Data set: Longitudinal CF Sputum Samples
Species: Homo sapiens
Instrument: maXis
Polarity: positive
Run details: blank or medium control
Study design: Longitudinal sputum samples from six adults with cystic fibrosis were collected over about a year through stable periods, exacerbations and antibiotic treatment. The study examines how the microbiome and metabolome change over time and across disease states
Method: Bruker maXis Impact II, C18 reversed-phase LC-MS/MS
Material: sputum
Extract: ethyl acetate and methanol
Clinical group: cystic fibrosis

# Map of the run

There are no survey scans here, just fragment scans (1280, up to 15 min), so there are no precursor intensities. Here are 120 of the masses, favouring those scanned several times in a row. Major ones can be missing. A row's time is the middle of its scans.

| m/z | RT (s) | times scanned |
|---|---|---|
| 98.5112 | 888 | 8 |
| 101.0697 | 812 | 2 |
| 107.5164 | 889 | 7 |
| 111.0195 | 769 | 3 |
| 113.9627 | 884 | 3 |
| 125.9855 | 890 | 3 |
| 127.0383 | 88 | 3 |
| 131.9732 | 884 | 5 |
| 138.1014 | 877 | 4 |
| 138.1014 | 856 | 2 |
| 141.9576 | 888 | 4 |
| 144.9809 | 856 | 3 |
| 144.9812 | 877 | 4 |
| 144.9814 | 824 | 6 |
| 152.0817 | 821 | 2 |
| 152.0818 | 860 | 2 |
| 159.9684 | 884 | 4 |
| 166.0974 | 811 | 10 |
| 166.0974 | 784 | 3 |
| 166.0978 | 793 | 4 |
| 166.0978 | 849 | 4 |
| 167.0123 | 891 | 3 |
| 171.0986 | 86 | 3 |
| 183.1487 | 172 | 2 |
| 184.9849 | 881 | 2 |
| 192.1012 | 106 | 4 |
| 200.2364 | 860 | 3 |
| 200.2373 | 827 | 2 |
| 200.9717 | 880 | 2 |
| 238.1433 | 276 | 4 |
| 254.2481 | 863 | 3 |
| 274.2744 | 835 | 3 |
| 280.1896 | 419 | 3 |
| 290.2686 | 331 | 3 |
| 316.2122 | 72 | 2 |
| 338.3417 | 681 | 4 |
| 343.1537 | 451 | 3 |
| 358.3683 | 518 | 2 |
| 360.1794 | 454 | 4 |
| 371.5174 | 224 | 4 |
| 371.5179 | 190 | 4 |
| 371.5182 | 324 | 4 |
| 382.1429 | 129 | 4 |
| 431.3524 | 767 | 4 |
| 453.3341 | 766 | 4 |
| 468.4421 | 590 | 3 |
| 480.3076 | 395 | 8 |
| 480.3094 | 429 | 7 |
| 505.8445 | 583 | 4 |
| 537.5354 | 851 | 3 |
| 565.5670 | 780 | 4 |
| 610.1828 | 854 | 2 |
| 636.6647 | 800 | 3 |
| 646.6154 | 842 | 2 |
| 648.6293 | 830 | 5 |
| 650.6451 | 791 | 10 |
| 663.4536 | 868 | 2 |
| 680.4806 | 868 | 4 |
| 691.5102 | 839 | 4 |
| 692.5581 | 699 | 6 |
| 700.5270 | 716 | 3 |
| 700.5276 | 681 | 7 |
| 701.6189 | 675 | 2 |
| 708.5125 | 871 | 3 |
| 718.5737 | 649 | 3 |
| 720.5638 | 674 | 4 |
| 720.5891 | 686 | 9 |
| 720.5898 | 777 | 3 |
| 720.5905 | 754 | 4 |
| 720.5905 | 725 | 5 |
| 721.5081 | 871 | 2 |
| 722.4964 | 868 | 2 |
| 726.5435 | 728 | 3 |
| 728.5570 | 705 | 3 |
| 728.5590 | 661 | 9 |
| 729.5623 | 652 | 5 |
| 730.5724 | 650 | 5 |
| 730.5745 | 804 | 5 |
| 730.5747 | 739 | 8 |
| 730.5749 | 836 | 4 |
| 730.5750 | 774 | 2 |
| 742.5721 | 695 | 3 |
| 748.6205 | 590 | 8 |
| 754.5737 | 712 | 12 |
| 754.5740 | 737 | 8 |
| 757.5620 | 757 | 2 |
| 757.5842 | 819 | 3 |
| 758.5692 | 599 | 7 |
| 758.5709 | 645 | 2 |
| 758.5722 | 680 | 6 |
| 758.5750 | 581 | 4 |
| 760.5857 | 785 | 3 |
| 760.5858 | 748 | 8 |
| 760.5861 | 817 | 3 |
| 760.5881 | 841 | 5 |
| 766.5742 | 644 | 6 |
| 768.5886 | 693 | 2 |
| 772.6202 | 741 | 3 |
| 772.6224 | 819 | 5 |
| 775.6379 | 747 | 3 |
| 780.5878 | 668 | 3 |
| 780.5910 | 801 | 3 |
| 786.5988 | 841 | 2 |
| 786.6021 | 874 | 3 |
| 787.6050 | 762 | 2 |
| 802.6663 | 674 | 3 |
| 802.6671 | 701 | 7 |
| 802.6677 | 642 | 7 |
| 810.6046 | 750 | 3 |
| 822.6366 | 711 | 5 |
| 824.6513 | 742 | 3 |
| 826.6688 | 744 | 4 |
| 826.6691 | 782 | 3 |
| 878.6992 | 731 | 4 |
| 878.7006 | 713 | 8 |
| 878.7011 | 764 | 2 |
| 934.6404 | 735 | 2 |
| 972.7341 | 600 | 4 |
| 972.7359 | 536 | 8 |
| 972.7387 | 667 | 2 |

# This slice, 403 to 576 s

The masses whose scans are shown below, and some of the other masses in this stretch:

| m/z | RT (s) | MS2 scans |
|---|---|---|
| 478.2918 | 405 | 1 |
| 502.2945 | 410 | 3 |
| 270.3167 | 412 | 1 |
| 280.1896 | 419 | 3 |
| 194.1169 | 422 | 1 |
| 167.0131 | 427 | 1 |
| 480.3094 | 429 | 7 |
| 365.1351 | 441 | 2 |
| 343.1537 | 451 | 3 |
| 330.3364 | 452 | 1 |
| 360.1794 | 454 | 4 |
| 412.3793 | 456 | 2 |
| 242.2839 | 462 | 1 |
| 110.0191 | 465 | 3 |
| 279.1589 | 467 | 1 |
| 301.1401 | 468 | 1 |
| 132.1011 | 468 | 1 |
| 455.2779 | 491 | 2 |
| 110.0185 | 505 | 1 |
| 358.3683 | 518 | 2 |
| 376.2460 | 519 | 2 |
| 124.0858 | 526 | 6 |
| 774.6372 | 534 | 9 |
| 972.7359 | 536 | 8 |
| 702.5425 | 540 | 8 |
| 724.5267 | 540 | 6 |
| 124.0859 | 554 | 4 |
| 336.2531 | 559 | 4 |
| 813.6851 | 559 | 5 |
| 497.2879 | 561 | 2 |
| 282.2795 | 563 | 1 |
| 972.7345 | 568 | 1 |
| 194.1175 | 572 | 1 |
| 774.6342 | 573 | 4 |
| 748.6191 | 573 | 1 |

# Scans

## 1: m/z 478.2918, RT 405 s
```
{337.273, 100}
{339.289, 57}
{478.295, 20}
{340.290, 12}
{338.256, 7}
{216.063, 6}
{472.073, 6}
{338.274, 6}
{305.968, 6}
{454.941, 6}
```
[M+H]+ of LPE 18:2, C23H44NO7P (rule-based lipid annotation).
Annotated peaks: 478.295 C23H45NO7P+ precursor; 339.289 C21H39O3+ (loss of C2H6NO4P); 337.273 C21H37O3+ (loss of C2H8NO4P); 216.063 C5H15NO6P+

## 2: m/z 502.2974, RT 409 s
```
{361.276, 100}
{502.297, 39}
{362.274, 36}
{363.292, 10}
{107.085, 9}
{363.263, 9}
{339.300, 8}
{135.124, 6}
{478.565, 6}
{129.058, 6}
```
Best ion formula, uncertain: C25H44NO9+. The call may need more than this one scan.
Annotated peaks: 502.297 C25H44NO9+ precursor; 363.292 C23H39O3+ (loss of C2H5NO6); 361.276 C23H37O3+ (loss of C2H7NO6); 107.085 C8H11+

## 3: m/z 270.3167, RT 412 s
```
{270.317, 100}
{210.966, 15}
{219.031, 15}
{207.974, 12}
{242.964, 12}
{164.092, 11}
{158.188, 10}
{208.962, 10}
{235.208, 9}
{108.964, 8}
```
Best ion formula, uncertain: C18H40N+. This scan alone may not settle the call.

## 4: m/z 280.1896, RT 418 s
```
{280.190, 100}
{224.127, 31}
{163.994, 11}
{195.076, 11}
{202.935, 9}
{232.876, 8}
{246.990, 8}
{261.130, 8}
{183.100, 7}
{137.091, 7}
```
The ion is C16H26NO3+. This scan alone may not settle the call.

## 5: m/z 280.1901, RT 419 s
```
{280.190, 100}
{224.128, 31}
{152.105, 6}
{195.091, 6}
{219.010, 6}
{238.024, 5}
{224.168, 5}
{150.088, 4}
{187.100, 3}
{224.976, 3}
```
Mass differences fit C4H8 to 224.128. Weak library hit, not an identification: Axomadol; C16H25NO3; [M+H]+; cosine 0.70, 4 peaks.

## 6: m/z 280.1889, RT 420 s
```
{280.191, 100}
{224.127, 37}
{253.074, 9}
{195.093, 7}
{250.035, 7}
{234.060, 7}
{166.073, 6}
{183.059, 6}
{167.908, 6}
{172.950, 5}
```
The ion is C16H26NO3+. This scan alone may not settle the call.

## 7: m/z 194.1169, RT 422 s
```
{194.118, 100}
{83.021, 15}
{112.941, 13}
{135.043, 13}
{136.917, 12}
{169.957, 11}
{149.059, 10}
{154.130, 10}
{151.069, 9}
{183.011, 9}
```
Best ion formula, uncertain: C11H16NO2+. This scan alone may not settle the call.

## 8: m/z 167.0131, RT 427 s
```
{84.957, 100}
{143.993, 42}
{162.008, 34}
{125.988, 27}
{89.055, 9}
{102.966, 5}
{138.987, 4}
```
Reads as inorganic or metal-containing ion.

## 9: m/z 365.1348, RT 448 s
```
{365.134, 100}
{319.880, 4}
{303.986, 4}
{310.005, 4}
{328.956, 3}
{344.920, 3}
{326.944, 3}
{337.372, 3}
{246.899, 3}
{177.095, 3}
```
Best ion formula, uncertain: C20H22NaO5+. Another ion of the same compound would help confirm this.

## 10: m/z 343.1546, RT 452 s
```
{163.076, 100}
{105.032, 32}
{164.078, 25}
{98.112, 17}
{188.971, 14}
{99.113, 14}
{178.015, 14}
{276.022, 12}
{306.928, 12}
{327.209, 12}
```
Likely Di(propylene glycol) dibenzoate, CC(COCC(C)OC(=O)c1ccccc1)OC(=O)c1ccccc1 (C20H22O5, [M+H]+). Much of the strong signal is not assigned to this ion.

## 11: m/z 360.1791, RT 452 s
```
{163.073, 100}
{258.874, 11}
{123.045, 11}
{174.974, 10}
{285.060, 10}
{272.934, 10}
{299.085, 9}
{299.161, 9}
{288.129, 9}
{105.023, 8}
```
Comes out with scan 10, and the two masses fit one molecule, C20H22O5, as [M+H]+ there and [M+NH4]+ here. So this ion is probably C20H26NO5+.

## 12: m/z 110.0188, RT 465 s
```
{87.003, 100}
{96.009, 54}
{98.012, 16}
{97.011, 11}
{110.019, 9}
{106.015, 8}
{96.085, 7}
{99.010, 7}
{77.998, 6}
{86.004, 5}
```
Reads as inorganic or metal-containing ion.

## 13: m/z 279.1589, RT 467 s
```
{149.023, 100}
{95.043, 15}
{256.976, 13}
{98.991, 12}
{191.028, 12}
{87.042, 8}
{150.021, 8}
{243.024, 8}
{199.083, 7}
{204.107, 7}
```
C16H23O4+; most likely C16H22O4 as [M+H]+. No structure assigned. Likely class: Benzene and substituted derivatives.
Chance of each structure for C16H22O4 [M+H]+: Octyl hydrogen phthalate, CCCCCCCCOC(=O)c1ccccc1C(=O)O 0.04; Diisobutyl phthalate, CC(C)COC(=O)c1ccccc1C(=O)OCC(C)C 0.04; Dibutyl phthalate, CCCCOC(=O)c1ccccc1C(=O)OCCCC 0.03; other 0.89
Annotated peaks: 149.023 C8H5O3+ (loss of C8H18O)

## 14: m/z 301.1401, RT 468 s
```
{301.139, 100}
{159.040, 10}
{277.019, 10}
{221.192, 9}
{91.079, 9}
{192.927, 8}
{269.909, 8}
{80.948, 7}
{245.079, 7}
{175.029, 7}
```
Appears at about the same time as scan 13, and the two masses fit one molecule, C16H22O4, as [M+H]+ there and [M+Na]+ here. That would make the ion C16H22NaO4+.

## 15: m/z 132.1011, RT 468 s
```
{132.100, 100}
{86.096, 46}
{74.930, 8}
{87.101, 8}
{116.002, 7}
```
C6H14NO2+; most likely C6H13NO2 as [M+H]+. No structure assigned. Likely class: Carboxylic acids and derivatives.
Chance of each structure for C6H13NO2 [M+H]+: Leucine, CC(C)CC(N)C(=O)O 0.34; Isoleucine, CCC(C)C(N)C(=O)O 0.03; other 0.63
Annotated peaks: 132.100 C6H14NO2+ precursor; 86.096 C5H12N+ (loss of CH2O2)

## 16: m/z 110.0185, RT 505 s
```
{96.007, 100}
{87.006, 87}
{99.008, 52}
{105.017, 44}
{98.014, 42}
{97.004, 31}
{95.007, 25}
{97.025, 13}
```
Reads as inorganic or metal-containing ion.

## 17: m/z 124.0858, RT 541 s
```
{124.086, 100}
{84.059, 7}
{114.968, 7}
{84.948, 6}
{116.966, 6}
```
Best ion formula, uncertain: C6H10N3+. This scan alone may not settle the call.

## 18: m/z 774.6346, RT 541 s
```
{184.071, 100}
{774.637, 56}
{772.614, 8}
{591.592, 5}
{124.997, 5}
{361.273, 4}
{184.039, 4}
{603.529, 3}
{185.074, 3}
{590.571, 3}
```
ether phosphatidylcholine; PC O-36:1; C44H88NO7P; [M+H]+. Sum composition; the individual chains are not resolved.

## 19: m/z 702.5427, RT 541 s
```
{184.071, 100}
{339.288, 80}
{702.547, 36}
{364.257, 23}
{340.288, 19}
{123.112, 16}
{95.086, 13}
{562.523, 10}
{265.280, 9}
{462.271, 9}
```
The ion is C39H77NO7P+. Likely class: Glycerophospholipids.
Annotated peaks: 702.547 C39H77NO7P+ precursor; 364.257 C18H39NO4P+; 339.288 C21H39O3+; 95.086 C7H11+

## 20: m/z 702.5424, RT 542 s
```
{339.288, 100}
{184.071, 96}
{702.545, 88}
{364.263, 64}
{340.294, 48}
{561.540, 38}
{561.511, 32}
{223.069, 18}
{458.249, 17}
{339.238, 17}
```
Best ion formula, uncertain: C39H77NO7P+.
Annotated peaks: 702.545 C39H77NO7P+ precursor; 339.288 C21H39O3+

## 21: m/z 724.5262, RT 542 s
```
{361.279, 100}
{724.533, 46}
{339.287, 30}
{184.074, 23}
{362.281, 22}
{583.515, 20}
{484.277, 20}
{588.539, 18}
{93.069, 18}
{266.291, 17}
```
Best ion formula, uncertain: C39H76NNaO7P+. Another ion of the same compound would help confirm this.

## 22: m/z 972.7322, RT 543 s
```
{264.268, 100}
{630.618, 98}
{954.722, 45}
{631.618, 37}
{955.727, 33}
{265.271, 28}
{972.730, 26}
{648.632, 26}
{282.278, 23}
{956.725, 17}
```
C54H102NO13+; most likely C54H101NO13 as [M+H]+. No structure assigned.
Annotated peaks: 972.730 C54H102NO13+ precursor; 954.722 C54H100NO12+ (loss of H2O); 648.632 C42H82NO3+; 630.618 C42H80NO2+; 282.278 C18H36NO+; 264.268 C18H34N+

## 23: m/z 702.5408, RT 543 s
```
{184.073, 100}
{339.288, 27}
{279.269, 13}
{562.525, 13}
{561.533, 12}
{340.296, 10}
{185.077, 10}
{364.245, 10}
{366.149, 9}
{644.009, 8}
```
Best ion formula, uncertain: C39H77NO7P+. Likely class: Glycerophospholipids.
Annotated peaks: 561.533 C34H74O3P+ (loss of C5H3NO4); 339.288 C21H39O3+; 279.269 C19H35O+

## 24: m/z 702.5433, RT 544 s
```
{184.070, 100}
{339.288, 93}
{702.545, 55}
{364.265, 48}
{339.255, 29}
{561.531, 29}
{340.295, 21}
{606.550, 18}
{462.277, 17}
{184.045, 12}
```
Best ion formula, uncertain: C39H77NO7P+. Likely class: Glycerophospholipids.
Annotated peaks: 702.545 C39H77NO7P+ precursor; 606.550 C38H72NO4+ (loss of CH5O3P); 561.531 C34H74O3P+ (loss of C5H3NO4); 339.288 C21H39O3+

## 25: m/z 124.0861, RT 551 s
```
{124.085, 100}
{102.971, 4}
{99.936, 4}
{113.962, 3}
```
Best ion formula, uncertain: C6H10N3+.

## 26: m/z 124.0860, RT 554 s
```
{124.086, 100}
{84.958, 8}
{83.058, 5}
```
Best ion formula, uncertain: C6H10N3+. This scan alone may not settle the call.

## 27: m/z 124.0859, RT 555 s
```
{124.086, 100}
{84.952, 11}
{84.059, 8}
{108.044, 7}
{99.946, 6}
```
Best ion formula, uncertain: C6H10N3+. This scan alone may not settle the call.

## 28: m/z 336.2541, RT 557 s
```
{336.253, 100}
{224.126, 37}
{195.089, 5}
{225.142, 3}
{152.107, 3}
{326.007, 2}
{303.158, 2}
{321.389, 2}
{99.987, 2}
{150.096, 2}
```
C20H34NO3+; most likely C20H33NO3 as [M+H]+. No structure assigned.
Annotated peaks: 336.253 C20H34NO3+ precursor; 224.126 C12H18NO3+ (loss of C8H16); 152.107 C9H14NO+ (loss of C11H20O2)

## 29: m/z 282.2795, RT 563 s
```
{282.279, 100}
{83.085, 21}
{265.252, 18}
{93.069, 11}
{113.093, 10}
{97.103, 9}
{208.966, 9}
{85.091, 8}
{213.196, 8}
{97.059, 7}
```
C18H36NO+; most likely C18H35NO as [M+H]+. No structure assigned.

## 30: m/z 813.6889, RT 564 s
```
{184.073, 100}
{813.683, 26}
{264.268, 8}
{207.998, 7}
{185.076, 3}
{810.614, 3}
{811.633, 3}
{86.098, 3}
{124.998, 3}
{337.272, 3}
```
C47H94N2O6P+; most likely C47H93N2O6P as [M+H]+. No structure assigned. Likely class: Sphingolipids.
Annotated peaks: 813.683 C47H94N2O6P+ precursor; 264.268 C18H34N+; 207.998 C5H7NO6P+

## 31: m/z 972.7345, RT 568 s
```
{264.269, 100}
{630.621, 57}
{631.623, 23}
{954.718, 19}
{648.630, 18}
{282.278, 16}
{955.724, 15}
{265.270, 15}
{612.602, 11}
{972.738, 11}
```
C54H102NO13+; most likely C54H101NO13 as [M+H]+. No structure assigned. Likely class: Sphingolipids.
Annotated peaks: 972.738 C54H102NO13+ precursor; 954.718 C54H100NO12+ (loss of H2O); 648.630 C42H82NO3+; 630.621 C42H80NO2+; 612.602 C42H78NO+; 282.278 C18H36NO+; 264.269 C18H34N+

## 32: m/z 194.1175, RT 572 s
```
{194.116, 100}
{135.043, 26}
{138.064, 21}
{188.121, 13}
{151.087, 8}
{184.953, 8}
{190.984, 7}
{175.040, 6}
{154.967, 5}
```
Best ion formula, uncertain: C11H16NO2+.

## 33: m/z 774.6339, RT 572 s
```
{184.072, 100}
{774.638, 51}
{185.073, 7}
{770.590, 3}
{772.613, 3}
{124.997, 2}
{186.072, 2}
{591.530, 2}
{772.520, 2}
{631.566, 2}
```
[M+H]+ of PC O-36:1, C44H88NO7P (rule-based lipid annotation).

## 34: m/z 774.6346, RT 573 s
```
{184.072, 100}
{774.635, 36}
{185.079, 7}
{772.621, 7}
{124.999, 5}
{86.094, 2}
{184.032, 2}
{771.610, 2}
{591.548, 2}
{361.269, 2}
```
ether phosphatidylcholine; PC O-36:1; C44H88NO7P; [M+H]+.
Annotated peaks: 774.635 C44H89NO7P+ precursor; 185.079 C9H13O4+; 124.999 C2H6O4P+

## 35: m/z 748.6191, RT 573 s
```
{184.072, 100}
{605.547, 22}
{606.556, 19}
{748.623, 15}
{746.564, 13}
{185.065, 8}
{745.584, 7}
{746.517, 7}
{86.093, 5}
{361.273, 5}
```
ether phosphatidylcholine; PC O-34:0; C42H86NO7P; [M+H]+.
Annotated peaks: 748.623 C42H87NO7P+ precursor; 606.556 C35H77NO4P+ (loss of C7H10O3); 605.547 C39H73O4+; 361.273 C23H37O3+

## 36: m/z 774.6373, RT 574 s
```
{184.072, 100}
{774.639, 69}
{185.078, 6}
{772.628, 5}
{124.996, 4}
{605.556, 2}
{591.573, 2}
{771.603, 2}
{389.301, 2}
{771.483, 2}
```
[M+H]+ of PC O-36:1, C44H88NO7P (rule-based lipid annotation). Sum composition; the individual chains are not resolved.

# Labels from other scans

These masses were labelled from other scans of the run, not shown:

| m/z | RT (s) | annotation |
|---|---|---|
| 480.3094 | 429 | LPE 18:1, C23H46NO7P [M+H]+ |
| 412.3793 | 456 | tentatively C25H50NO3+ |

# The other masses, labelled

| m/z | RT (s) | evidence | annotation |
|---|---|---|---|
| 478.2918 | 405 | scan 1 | LPE 18:2, C23H44NO7P [M+H]+ |
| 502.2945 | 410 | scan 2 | tentatively C25H44NO9+ |
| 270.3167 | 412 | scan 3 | tentatively C18H40N+ |
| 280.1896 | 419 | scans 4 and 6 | probably C16H26NO3+ |
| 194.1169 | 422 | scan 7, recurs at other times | tentatively C11H16NO2+ (perhaps background, or a peak's tail) |
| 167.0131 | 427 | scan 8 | probably an inorganic or metal-containing ion |
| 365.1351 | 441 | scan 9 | tentatively C20H22NaO5+ |
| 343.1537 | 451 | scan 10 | likely Di(propylene glycol) dibenzoate, C20H22O5 [M+H]+ (the spectrum may be mixed), usually a lab contaminant |
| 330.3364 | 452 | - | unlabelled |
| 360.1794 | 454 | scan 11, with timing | probably [M+NH4]+ of the molecule that gives 343.1537 (likely Di(propylene glycol) dibenzoate), usually a lab contaminant |
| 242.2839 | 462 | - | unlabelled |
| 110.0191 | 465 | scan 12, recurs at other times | probably an inorganic or metal-containing ion (perhaps background, or a peak's tail) |
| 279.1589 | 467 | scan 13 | probably C16H22O4 [M+H]+ |
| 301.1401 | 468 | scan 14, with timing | probably [M+Na]+ of the molecule that gives 279.1589 (C16H22O4) |
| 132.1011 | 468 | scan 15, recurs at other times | probably C6H13NO2 [M+H]+ (perhaps background, or a peak's tail) |
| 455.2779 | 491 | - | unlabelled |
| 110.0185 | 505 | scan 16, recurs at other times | probably an inorganic or metal-containing ion (perhaps background, or a peak's tail) |
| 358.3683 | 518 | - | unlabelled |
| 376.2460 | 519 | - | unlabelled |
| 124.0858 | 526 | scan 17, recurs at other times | tentatively C6H10N3+ (perhaps background, or a peak's tail) |
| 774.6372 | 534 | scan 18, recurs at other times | PC O-36:1, C44H88NO7P [M+H]+ (perhaps background, or a peak's tail) |
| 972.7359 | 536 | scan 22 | probably C54H101NO13 [M+H]+ |
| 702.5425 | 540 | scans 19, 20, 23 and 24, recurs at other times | C39H77NO7P+ (perhaps background, or a peak's tail) |
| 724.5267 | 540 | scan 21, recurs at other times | tentatively C39H76NNaO7P+ (perhaps background, or a peak's tail) |
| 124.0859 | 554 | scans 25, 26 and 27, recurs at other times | tentatively C6H10N3+ (perhaps background, or a peak's tail) |
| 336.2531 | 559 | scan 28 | probably C20H33NO3 [M+H]+ |
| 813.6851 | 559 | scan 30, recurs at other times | probably C47H93N2O6P [M+H]+ (perhaps background, or a peak's tail) |
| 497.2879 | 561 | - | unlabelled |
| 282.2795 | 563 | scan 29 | probably C18H35NO [M+H]+ |
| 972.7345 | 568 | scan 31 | probably C54H101NO13 [M+H]+ |
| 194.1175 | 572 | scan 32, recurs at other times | tentatively C11H16NO2+ (perhaps background, or a peak's tail) |
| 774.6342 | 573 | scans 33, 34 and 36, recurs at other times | PC O-36:1, C44H88NO7P [M+H]+ (perhaps background, or a peak's tail) |
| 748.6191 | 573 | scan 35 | PC O-34:0, C42H86NO7P [M+H]+ |

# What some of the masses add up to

- At 451 s, 2 masses probably come from one molecule, likely Di(propylene glycol) dibenzoate (C20H22O5), usually a lab contaminant: 343.1537 [M+H]+ and 360.1794 [M+NH4]+.
- At 467 s, 2 masses probably come from one molecule, C16H22O4: 279.1589 [M+H]+ and 301.1401 [M+Na]+.